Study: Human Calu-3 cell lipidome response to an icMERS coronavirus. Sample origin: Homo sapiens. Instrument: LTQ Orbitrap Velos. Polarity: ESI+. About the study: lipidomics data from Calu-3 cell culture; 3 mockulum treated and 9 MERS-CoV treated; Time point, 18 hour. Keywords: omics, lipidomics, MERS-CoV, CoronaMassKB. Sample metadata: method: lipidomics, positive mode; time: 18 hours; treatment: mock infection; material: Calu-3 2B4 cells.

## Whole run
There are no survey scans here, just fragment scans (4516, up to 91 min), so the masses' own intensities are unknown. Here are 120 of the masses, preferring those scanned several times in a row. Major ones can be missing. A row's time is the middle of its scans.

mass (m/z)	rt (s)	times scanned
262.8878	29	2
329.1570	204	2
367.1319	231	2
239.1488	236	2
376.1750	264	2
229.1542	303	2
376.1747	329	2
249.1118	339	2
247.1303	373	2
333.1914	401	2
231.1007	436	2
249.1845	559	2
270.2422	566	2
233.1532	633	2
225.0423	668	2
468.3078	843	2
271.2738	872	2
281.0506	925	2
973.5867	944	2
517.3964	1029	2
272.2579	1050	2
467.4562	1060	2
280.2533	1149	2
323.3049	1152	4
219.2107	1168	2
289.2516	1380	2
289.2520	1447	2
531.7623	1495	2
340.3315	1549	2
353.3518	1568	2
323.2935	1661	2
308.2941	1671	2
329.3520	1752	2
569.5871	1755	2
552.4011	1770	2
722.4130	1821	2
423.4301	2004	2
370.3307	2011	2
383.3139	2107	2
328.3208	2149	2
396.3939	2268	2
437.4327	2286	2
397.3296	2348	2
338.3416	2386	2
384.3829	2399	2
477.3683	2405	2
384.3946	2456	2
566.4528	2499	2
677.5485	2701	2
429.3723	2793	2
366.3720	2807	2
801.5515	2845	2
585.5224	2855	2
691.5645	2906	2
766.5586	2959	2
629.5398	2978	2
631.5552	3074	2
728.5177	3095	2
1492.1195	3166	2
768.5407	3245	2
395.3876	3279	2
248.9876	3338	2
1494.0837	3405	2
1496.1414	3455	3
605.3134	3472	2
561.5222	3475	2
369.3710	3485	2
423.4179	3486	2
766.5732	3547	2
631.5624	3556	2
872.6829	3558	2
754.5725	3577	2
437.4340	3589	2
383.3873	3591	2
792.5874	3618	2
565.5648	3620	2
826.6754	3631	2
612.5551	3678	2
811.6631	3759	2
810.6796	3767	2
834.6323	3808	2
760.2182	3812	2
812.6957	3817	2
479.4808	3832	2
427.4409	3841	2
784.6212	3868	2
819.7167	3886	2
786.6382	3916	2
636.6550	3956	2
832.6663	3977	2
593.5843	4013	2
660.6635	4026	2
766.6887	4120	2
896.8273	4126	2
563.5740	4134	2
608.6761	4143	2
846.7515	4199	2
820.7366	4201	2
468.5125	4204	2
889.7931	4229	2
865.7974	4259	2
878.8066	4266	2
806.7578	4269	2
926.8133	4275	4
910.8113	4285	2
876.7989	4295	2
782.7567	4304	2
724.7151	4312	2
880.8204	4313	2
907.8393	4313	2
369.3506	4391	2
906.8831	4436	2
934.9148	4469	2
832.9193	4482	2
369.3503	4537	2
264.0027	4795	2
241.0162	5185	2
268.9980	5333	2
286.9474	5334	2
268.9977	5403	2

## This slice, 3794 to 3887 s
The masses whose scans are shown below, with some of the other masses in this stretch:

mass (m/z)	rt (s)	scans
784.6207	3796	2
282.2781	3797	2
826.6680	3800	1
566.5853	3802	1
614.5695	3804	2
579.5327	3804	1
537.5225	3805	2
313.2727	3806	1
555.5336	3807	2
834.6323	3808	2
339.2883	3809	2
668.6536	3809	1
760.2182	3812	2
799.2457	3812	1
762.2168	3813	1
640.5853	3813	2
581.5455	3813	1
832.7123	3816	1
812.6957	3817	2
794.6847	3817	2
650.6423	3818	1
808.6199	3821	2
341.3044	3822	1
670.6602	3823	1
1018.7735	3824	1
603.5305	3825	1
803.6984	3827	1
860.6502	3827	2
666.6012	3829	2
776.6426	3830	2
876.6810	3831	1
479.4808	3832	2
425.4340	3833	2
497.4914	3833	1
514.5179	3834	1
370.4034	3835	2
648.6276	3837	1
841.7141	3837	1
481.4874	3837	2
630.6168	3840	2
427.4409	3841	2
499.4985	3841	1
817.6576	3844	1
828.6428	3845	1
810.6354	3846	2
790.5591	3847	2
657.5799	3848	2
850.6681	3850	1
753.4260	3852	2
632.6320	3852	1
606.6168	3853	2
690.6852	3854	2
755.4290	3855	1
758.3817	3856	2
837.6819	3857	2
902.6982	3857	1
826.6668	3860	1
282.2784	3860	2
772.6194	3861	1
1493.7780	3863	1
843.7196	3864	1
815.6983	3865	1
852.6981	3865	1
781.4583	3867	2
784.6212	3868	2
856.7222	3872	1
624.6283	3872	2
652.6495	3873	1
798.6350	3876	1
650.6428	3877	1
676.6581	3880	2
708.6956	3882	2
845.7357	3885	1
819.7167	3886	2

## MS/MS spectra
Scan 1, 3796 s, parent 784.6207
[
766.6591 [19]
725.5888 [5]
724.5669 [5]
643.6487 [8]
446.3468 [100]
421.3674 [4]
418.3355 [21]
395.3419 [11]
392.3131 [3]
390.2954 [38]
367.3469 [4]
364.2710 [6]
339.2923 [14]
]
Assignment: Ion formula C45H87NO7P+; adduct and structure open. A better scan would help confirm this.

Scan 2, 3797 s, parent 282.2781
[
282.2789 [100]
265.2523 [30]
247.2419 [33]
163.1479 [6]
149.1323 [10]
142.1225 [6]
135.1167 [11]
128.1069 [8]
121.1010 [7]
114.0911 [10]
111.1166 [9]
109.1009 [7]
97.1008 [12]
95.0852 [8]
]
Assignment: A weak lead: FA 18:1 amide, C18H35NO, [M+H]+. Confidence 0.61.
Assigned peaks: 95.0852: C7H11+ | 97.1008: C7H13+ | 109.1009: C8H13+ | 111.1166: C8H15+ | 114.0911: C6H12NO+ | 121.1010: C9H13+ | 128.1069: C7H14NO+ | 135.1167: C10H15+ | 142.1225: C8H16NO+ | 149.1323: C11H17+ | 247.2419: C18H31+ loss of H2O + NH3 | 265.2523: C18H33O+ loss of NH3 | 282.2789: precursor

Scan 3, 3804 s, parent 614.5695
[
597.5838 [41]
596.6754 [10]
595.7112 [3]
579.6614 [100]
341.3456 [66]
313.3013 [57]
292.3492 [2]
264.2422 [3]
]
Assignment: Best ion formula, uncertain: C37H76NO5+. A better scan would help confirm this. Much of the strong signal is not assigned to this ion.

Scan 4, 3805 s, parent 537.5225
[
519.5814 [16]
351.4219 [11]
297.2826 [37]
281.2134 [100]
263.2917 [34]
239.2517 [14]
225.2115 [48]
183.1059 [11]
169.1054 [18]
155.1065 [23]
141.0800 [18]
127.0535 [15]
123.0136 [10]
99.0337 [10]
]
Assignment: Best ion formula, uncertain: C35H69O3+. Another ion of the same compound would help confirm this.

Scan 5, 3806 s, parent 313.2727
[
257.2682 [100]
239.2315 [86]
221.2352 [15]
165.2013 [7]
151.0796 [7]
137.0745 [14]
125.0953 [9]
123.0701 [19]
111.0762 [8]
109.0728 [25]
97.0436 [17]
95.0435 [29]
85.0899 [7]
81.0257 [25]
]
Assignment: Best ion formula, uncertain: C19H37O3+. A better scan would help confirm this.

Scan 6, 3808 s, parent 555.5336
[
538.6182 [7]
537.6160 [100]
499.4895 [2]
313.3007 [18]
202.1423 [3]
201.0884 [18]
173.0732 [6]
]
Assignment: Best ion formula, uncertain: C35H71O4+. A better scan would help confirm this.

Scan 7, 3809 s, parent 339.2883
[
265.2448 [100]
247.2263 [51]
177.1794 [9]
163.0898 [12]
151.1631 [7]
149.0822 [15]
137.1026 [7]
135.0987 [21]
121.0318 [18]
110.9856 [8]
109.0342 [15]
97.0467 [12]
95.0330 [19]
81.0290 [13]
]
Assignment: Best ion formula, uncertain: C21H39O3+. A better scan would help confirm this.

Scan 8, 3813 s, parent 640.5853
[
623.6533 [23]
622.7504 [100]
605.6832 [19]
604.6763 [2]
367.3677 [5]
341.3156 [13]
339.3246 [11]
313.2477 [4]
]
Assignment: Best ion formula, uncertain: C39H78NO5+. Much of the strong signal is not assigned to this ion.

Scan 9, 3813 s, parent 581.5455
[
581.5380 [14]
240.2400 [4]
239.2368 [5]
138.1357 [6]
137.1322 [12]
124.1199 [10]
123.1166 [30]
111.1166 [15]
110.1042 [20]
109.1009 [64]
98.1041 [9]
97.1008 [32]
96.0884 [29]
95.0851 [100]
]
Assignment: Small ions: 137.1322 C10H17+, 123.1166 C9H15+, 111.1166 C8H15+, 109.1009 C8H13+, 97.1008 C7H13+, 95.0851 C7H11+.

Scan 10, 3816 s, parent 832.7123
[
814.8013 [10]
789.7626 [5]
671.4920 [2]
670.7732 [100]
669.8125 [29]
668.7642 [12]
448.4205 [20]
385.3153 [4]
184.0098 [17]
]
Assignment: Best ion formula, uncertain: C48H96NO9+. What was isolated is the M+2 isotope of that ion.

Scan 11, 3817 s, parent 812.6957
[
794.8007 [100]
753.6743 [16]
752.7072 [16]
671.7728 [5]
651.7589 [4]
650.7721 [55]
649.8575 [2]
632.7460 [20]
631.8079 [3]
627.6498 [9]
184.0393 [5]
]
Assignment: Ion formula C48H94NO8+; adduct and structure open. A better scan would help confirm this. Much of the strong signal is not assigned to this ion.

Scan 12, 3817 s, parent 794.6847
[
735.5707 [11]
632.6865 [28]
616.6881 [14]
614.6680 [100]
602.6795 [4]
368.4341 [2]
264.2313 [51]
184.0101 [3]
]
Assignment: Ion formula C48H92NO7+; adduct and structure open. A better scan would help confirm this.

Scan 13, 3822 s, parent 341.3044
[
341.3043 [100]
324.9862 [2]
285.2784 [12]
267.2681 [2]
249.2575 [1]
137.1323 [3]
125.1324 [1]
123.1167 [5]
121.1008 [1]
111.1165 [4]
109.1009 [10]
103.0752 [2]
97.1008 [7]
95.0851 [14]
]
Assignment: Ion formula C21H41O3+; adduct and structure open. A better scan would help confirm this. Confidence 0.95.
Assigned peaks: 95.0851: C7H11+ | 97.1008: C7H13+ | 103.0752: C5H11O2+ | 109.1009: C8H13+ | 111.1165: C8H15+ | 121.1008: C9H13+ | 123.1167: C9H15+ | 125.1324: C9H17+ | 137.1323: C10H17+ | 249.2575: C18H33+ loss of C3H8O3 | 267.2681: C18H35O+ loss of C3H6O2 | 285.2784: C18H37O2+ loss of C3H4O | 341.3043: precursor

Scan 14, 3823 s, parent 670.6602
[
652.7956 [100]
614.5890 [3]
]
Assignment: Reads as inorganic or metal-containing ion. Confidence 0.65.

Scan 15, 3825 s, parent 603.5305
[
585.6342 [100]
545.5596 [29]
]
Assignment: Best ion formula, uncertain: C37H72NaO4+. A better scan would help confirm this.

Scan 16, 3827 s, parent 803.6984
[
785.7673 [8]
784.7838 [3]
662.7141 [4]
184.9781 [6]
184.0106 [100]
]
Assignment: Best ion formula, uncertain: C46H96N2O6P+.

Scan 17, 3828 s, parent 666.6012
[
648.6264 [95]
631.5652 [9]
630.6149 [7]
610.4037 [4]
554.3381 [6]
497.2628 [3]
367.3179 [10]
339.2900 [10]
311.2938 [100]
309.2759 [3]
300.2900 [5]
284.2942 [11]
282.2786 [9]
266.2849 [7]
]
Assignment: Likely formula C41H76O5 ([M+NH4]+, ion C41H80NO5+). Confidence 0.98. Likely class: Glycerolipids.
Assigned peaks: 266.2849: C18H36N+ | 282.2786: C18H36NO+ | 284.2942: C18H38NO+ | 300.2900: C18H38NO2+ | 311.2938: C20H39O2+ | 339.2900: C21H39O3+ | 631.5652: C41H75O4+ loss of H2O + NH3

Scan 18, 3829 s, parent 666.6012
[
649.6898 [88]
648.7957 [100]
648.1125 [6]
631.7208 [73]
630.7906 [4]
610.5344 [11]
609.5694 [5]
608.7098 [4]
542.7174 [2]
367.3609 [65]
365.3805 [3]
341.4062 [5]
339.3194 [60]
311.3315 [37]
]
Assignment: Ion formula C41H80NO5+; adduct and structure open. A better scan would help confirm this. Much of the strong signal is not assigned to this ion.

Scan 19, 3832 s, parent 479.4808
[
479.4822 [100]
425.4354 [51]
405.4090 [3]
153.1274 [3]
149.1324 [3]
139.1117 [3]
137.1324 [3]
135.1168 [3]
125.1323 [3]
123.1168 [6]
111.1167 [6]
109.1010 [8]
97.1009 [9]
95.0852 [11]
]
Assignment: Best ion formula, uncertain: C32H63O2+. Confidence 0.58.
Assigned peaks: 95.0852: C7H11+ | 97.1009: C7H13+ | 109.1010: C8H13+ | 111.1167: C8H15+ | 123.1168: C9H15+ | 125.1323: C9H17+ | 135.1168: C10H15+ | 137.1324: C10H17+ | 139.1117: C9H15O+ | 149.1324: C11H17+ | 153.1274: C10H17O+ | 405.4090: C28H53O+ loss of C4H10O | 425.4354: C28H57O2+ loss of C4H6 | 479.4822: precursor

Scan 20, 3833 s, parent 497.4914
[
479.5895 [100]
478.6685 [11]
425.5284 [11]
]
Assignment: Best ion formula, uncertain: C32H65O3+. A better scan would help confirm this.

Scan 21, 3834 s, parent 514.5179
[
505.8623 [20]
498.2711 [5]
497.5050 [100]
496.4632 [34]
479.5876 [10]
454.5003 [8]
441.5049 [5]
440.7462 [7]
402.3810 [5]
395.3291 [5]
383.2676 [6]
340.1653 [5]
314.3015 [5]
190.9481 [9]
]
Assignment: Best ion formula, uncertain: C32H68NO3+. A better scan would help confirm this.

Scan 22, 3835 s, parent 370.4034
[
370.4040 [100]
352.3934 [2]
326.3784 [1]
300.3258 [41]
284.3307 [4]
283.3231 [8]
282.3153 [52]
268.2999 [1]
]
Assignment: Ion formula C24H52NO+; adduct and structure open. Confidence 0.99. Likely class: Organonitrogen compounds.
Assigned peaks: 282.3153: C19H40N+ loss of C5H12O | 284.3307: C19H42N+ loss of C5H10O | 300.3258: C19H42NO+ loss of C5H10 | 370.4040: precursor

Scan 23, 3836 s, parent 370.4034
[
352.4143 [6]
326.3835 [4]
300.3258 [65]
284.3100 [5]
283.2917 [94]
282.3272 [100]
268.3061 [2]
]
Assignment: Ion formula C24H52NO+; adduct and structure open. Confidence 0.97. Likely class: Organonitrogen compounds. A better scan would help confirm this.
Assigned peaks: 300.3258: C19H42NO+ loss of C5H10

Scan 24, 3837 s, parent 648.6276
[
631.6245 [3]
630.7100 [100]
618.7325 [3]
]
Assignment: Best ion formula, uncertain: C42H82NO3+. Much of the strong signal is not assigned to this ion.

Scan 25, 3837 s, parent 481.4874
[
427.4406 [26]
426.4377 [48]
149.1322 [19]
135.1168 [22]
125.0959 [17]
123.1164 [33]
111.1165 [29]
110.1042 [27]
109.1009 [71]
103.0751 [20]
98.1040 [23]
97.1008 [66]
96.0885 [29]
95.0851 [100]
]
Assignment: Small ions: 149.1322 C11H17+, 135.1168 C10H15+, 125.0959 C8H13O+, 123.1164 C9H15+, 111.1165 C8H15+, 109.1009 C8H13+, 103.0751 C5H11O2+, 97.1008 C7H13+, 95.0851 C7H11+.

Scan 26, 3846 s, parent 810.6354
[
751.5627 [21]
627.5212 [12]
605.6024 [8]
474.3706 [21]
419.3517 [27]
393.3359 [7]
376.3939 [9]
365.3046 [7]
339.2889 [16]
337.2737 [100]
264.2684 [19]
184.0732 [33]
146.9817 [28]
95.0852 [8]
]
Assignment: Best ion formula, uncertain: C47H89NO7P+. Confidence 0.59.
Assigned peaks: 95.0852: C7H11+ | 184.0732: C5H15NO4P+ | 264.2684: C18H34N+ | 337.2737: C21H37O3+ | 339.2889: C21H39O3+ | 365.3046: C23H41O3+ | 376.3939: C26H50N+ | 393.3359: C25H45O3+ | 419.3517: C27H47O3+ | 474.3706: C26H53NO4P+ | 605.6024: C44H77+ | 751.5627: C44H80O7P+ loss of C3H9N

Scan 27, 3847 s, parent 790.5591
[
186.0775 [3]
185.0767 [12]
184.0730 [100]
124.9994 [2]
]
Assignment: Likely formula C42H80NO10P ([M+H]+, ion C42H81NO10P+). Confidence 0.94. Likely class: Glycerophospholipids.
Assigned peaks: 184.0730: C5H15NO4P+

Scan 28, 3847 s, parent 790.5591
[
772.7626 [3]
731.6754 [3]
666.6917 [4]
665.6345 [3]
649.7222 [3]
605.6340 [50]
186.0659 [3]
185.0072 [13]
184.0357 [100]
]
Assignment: Likely formula C42H80NO10P ([M+H]+, ion C42H81NO10P+). A better scan would help confirm this. Confidence 0.87.
Assigned peaks: 184.0357: C4H11NO5P+ | 185.0072: C7H5O6+

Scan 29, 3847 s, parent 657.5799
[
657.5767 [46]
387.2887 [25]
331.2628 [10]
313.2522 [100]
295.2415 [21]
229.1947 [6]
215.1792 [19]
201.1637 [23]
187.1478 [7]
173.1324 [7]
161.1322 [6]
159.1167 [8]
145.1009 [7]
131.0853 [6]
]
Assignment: Ion formula C43H77O4+; adduct and structure open. Confidence 1.00. Likely class: Glycerolipids.
Assigned peaks: 131.0853: C10H11+ | 145.1009: C11H13+ | 159.1167: C12H15+ | 161.1322: C12H17+ | 173.1324: C13H17+ | 187.1478: C14H19+ | 201.1637: C15H21+ | 215.1792: C16H23+ | 229.1947: C17H25+ | 295.2415: C22H31+ | 313.2522: C22H33O+ | 331.2628: C22H35O2+ | 387.2887: C25H39O3+ | 657.5767: precursor

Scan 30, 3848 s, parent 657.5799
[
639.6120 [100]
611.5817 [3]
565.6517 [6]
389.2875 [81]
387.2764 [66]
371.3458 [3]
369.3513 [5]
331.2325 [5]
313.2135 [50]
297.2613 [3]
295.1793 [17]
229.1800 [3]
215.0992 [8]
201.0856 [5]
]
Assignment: Ion formula C43H77O4+; adduct and structure open. A better scan would help confirm this. Much of the strong signal is not assigned to this ion.

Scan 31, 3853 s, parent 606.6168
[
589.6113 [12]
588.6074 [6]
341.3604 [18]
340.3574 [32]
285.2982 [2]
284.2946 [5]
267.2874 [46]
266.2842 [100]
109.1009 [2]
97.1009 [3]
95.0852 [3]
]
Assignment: Likely formula C40H79NO2 ([M+H]+, ion C40H80NO2+). A better scan would help confirm this. Confidence 0.82.
Candidates for C40H79NO2 [M+H]+, with the chance of each: 0.27 N-[(E,2S,3R)-3-hydroxyoctadec-4-en-2-yl]docosanamide, CCCCCCCCCCCCCC=CC(O)C(C)NC(=O)CCCCCCCCCCCCCCCCCCCCC | 0.73 none of these
Assigned peaks: 266.2842: C18H36N+ | 284.2946: C18H38NO+ | 340.3574: C22H46NO+ | 588.6074: C40H78NO+ loss of H2O

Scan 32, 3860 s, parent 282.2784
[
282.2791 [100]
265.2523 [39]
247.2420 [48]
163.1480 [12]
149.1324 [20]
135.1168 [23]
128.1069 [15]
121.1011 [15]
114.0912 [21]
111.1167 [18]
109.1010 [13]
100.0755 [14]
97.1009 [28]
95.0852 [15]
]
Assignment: C18H35NO, seen as [M+H]+: FA 18:1 amide.
Assigned peaks: 95.0852: C7H11+ | 97.1009: C7H13+ | 100.0755: C5H10NO+ | 109.1010: C8H13+ | 111.1167: C8H15+ | 114.0912: C6H12NO+ | 121.1011: C9H13+ | 128.1069: C7H14NO+ | 135.1168: C10H15+ | 149.1324: C11H17+ | 247.2420: C18H31+ loss of H2O + NH3 | 265.2523: C18H33O+ loss of NH3 | 282.2791: precursor

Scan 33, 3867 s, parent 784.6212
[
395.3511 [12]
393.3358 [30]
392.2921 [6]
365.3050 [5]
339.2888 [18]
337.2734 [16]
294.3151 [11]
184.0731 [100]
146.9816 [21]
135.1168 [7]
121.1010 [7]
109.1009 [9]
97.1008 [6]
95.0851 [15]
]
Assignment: Ion formula C45H87NO7P+; adduct and structure open. Confidence 0.97.
Assigned peaks: 95.0851: C7H11+ | 97.1008: C7H13+ | 109.1009: C8H13+ | 121.1010: C9H13+ | 135.1168: C10H15+ | 184.0731: C5H15NO4P+ | 294.3151: C20H40N+ | 337.2734: C21H37O3+ | 339.2888: C21H39O3+ | 365.3050: C23H41O3+ | 392.2921: C20H43NO4P+ | 393.3358: C25H45O3+ | 395.3511: C25H47O3+

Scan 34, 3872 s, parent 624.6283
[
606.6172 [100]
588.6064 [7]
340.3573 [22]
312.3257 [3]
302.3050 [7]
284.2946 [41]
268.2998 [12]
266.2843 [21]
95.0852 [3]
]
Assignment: Cer 40:0;O2, C40H81NO3, [M+H]+ (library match). Only the total of carbons and double bonds is known.
Assigned peaks: 95.0852: C7H11+ | 266.2843: C18H36N+ | 268.2998: C18H38N+ | 284.2946: C18H38NO+ | 302.3050: C18H40NO2+ | 340.3573: C22H46NO+ | 588.6064: C40H78NO+ loss of 2 H2O | 606.6172: C40H80NO2+ loss of H2O

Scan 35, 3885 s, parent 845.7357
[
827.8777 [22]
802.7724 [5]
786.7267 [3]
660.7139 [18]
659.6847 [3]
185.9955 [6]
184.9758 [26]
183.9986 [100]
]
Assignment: Best ion formula, uncertain: C49H100N2O6P+. What was isolated is the M+2 isotope of that ion.

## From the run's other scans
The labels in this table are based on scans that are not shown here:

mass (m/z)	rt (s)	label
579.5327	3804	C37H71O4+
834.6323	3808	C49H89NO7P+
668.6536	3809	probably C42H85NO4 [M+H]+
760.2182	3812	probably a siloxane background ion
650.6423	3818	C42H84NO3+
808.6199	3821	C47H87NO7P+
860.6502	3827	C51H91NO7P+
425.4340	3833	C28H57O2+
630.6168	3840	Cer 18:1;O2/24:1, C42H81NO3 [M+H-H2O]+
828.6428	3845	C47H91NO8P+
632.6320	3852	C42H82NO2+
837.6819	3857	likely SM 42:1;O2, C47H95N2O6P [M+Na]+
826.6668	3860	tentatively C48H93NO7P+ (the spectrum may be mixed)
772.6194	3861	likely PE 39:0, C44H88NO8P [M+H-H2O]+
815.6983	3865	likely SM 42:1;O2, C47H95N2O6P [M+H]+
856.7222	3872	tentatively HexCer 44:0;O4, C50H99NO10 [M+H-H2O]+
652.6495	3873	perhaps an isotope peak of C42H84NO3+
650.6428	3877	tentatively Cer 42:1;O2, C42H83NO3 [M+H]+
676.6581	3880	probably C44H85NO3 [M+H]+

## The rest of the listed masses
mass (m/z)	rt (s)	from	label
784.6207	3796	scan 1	probably C45H87NO7P+
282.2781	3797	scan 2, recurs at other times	tentatively FA 18:1 amide, C18H35NO [M+H]+, usually a lab contaminant (perhaps background, or a peak's tail)
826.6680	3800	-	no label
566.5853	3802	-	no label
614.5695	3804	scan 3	tentatively C37H76NO5+ (the spectrum may be mixed)
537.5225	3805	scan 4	tentatively C35H69O3+
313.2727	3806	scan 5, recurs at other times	tentatively C19H37O3+ (perhaps background, or a peak's tail)
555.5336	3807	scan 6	tentatively C35H71O4+
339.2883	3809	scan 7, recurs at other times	tentatively C21H39O3+ (perhaps background, or a peak's tail)
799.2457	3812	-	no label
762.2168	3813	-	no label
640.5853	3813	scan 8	tentatively C39H78NO5+ (the spectrum may be mixed)
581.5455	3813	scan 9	no label
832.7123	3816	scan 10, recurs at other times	perhaps an isotope peak of C48H96NO9+ (perhaps background, or a peak's tail)
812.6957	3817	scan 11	probably C48H94NO8+ (the spectrum may be mixed)
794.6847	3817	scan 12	probably C48H92NO7+
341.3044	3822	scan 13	probably C21H41O3+
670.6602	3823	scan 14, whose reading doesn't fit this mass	no label
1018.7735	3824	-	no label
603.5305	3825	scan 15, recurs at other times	tentatively C37H72NaO4+ (perhaps background, or a peak's tail)
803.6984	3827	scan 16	tentatively C46H96N2O6P+
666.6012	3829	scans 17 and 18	probably C41H76O5 [M+NH4]+
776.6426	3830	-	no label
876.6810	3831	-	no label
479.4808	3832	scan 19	tentatively C32H63O2+
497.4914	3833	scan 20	tentatively C32H65O3+
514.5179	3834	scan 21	tentatively C32H68NO3+
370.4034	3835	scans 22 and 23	C24H52NO+
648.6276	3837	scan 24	tentatively C42H82NO3+ (the spectrum may be mixed)
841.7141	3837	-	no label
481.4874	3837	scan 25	no label
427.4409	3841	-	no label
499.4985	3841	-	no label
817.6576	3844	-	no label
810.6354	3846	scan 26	tentatively C47H89NO7P+
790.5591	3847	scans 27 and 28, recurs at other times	probably C42H80NO10P [M+H]+ (perhaps background, or a peak's tail)
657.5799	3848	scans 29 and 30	C43H77O4+
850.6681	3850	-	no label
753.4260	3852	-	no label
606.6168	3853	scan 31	probably C40H79NO2 [M+H]+
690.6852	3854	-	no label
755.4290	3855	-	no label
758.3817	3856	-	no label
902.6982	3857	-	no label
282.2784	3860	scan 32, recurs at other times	putatively FA 18:1 amide, C18H35NO [M+H]+, usually a lab contaminant (perhaps background, or a peak's tail)
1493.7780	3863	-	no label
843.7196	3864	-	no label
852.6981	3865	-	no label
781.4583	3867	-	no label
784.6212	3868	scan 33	C45H87NO7P+
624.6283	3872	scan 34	putatively Cer 40:0;O2, C40H81NO3 [M+H]+
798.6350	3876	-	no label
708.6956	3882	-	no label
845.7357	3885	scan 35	perhaps an isotope peak of C49H100N2O6P+
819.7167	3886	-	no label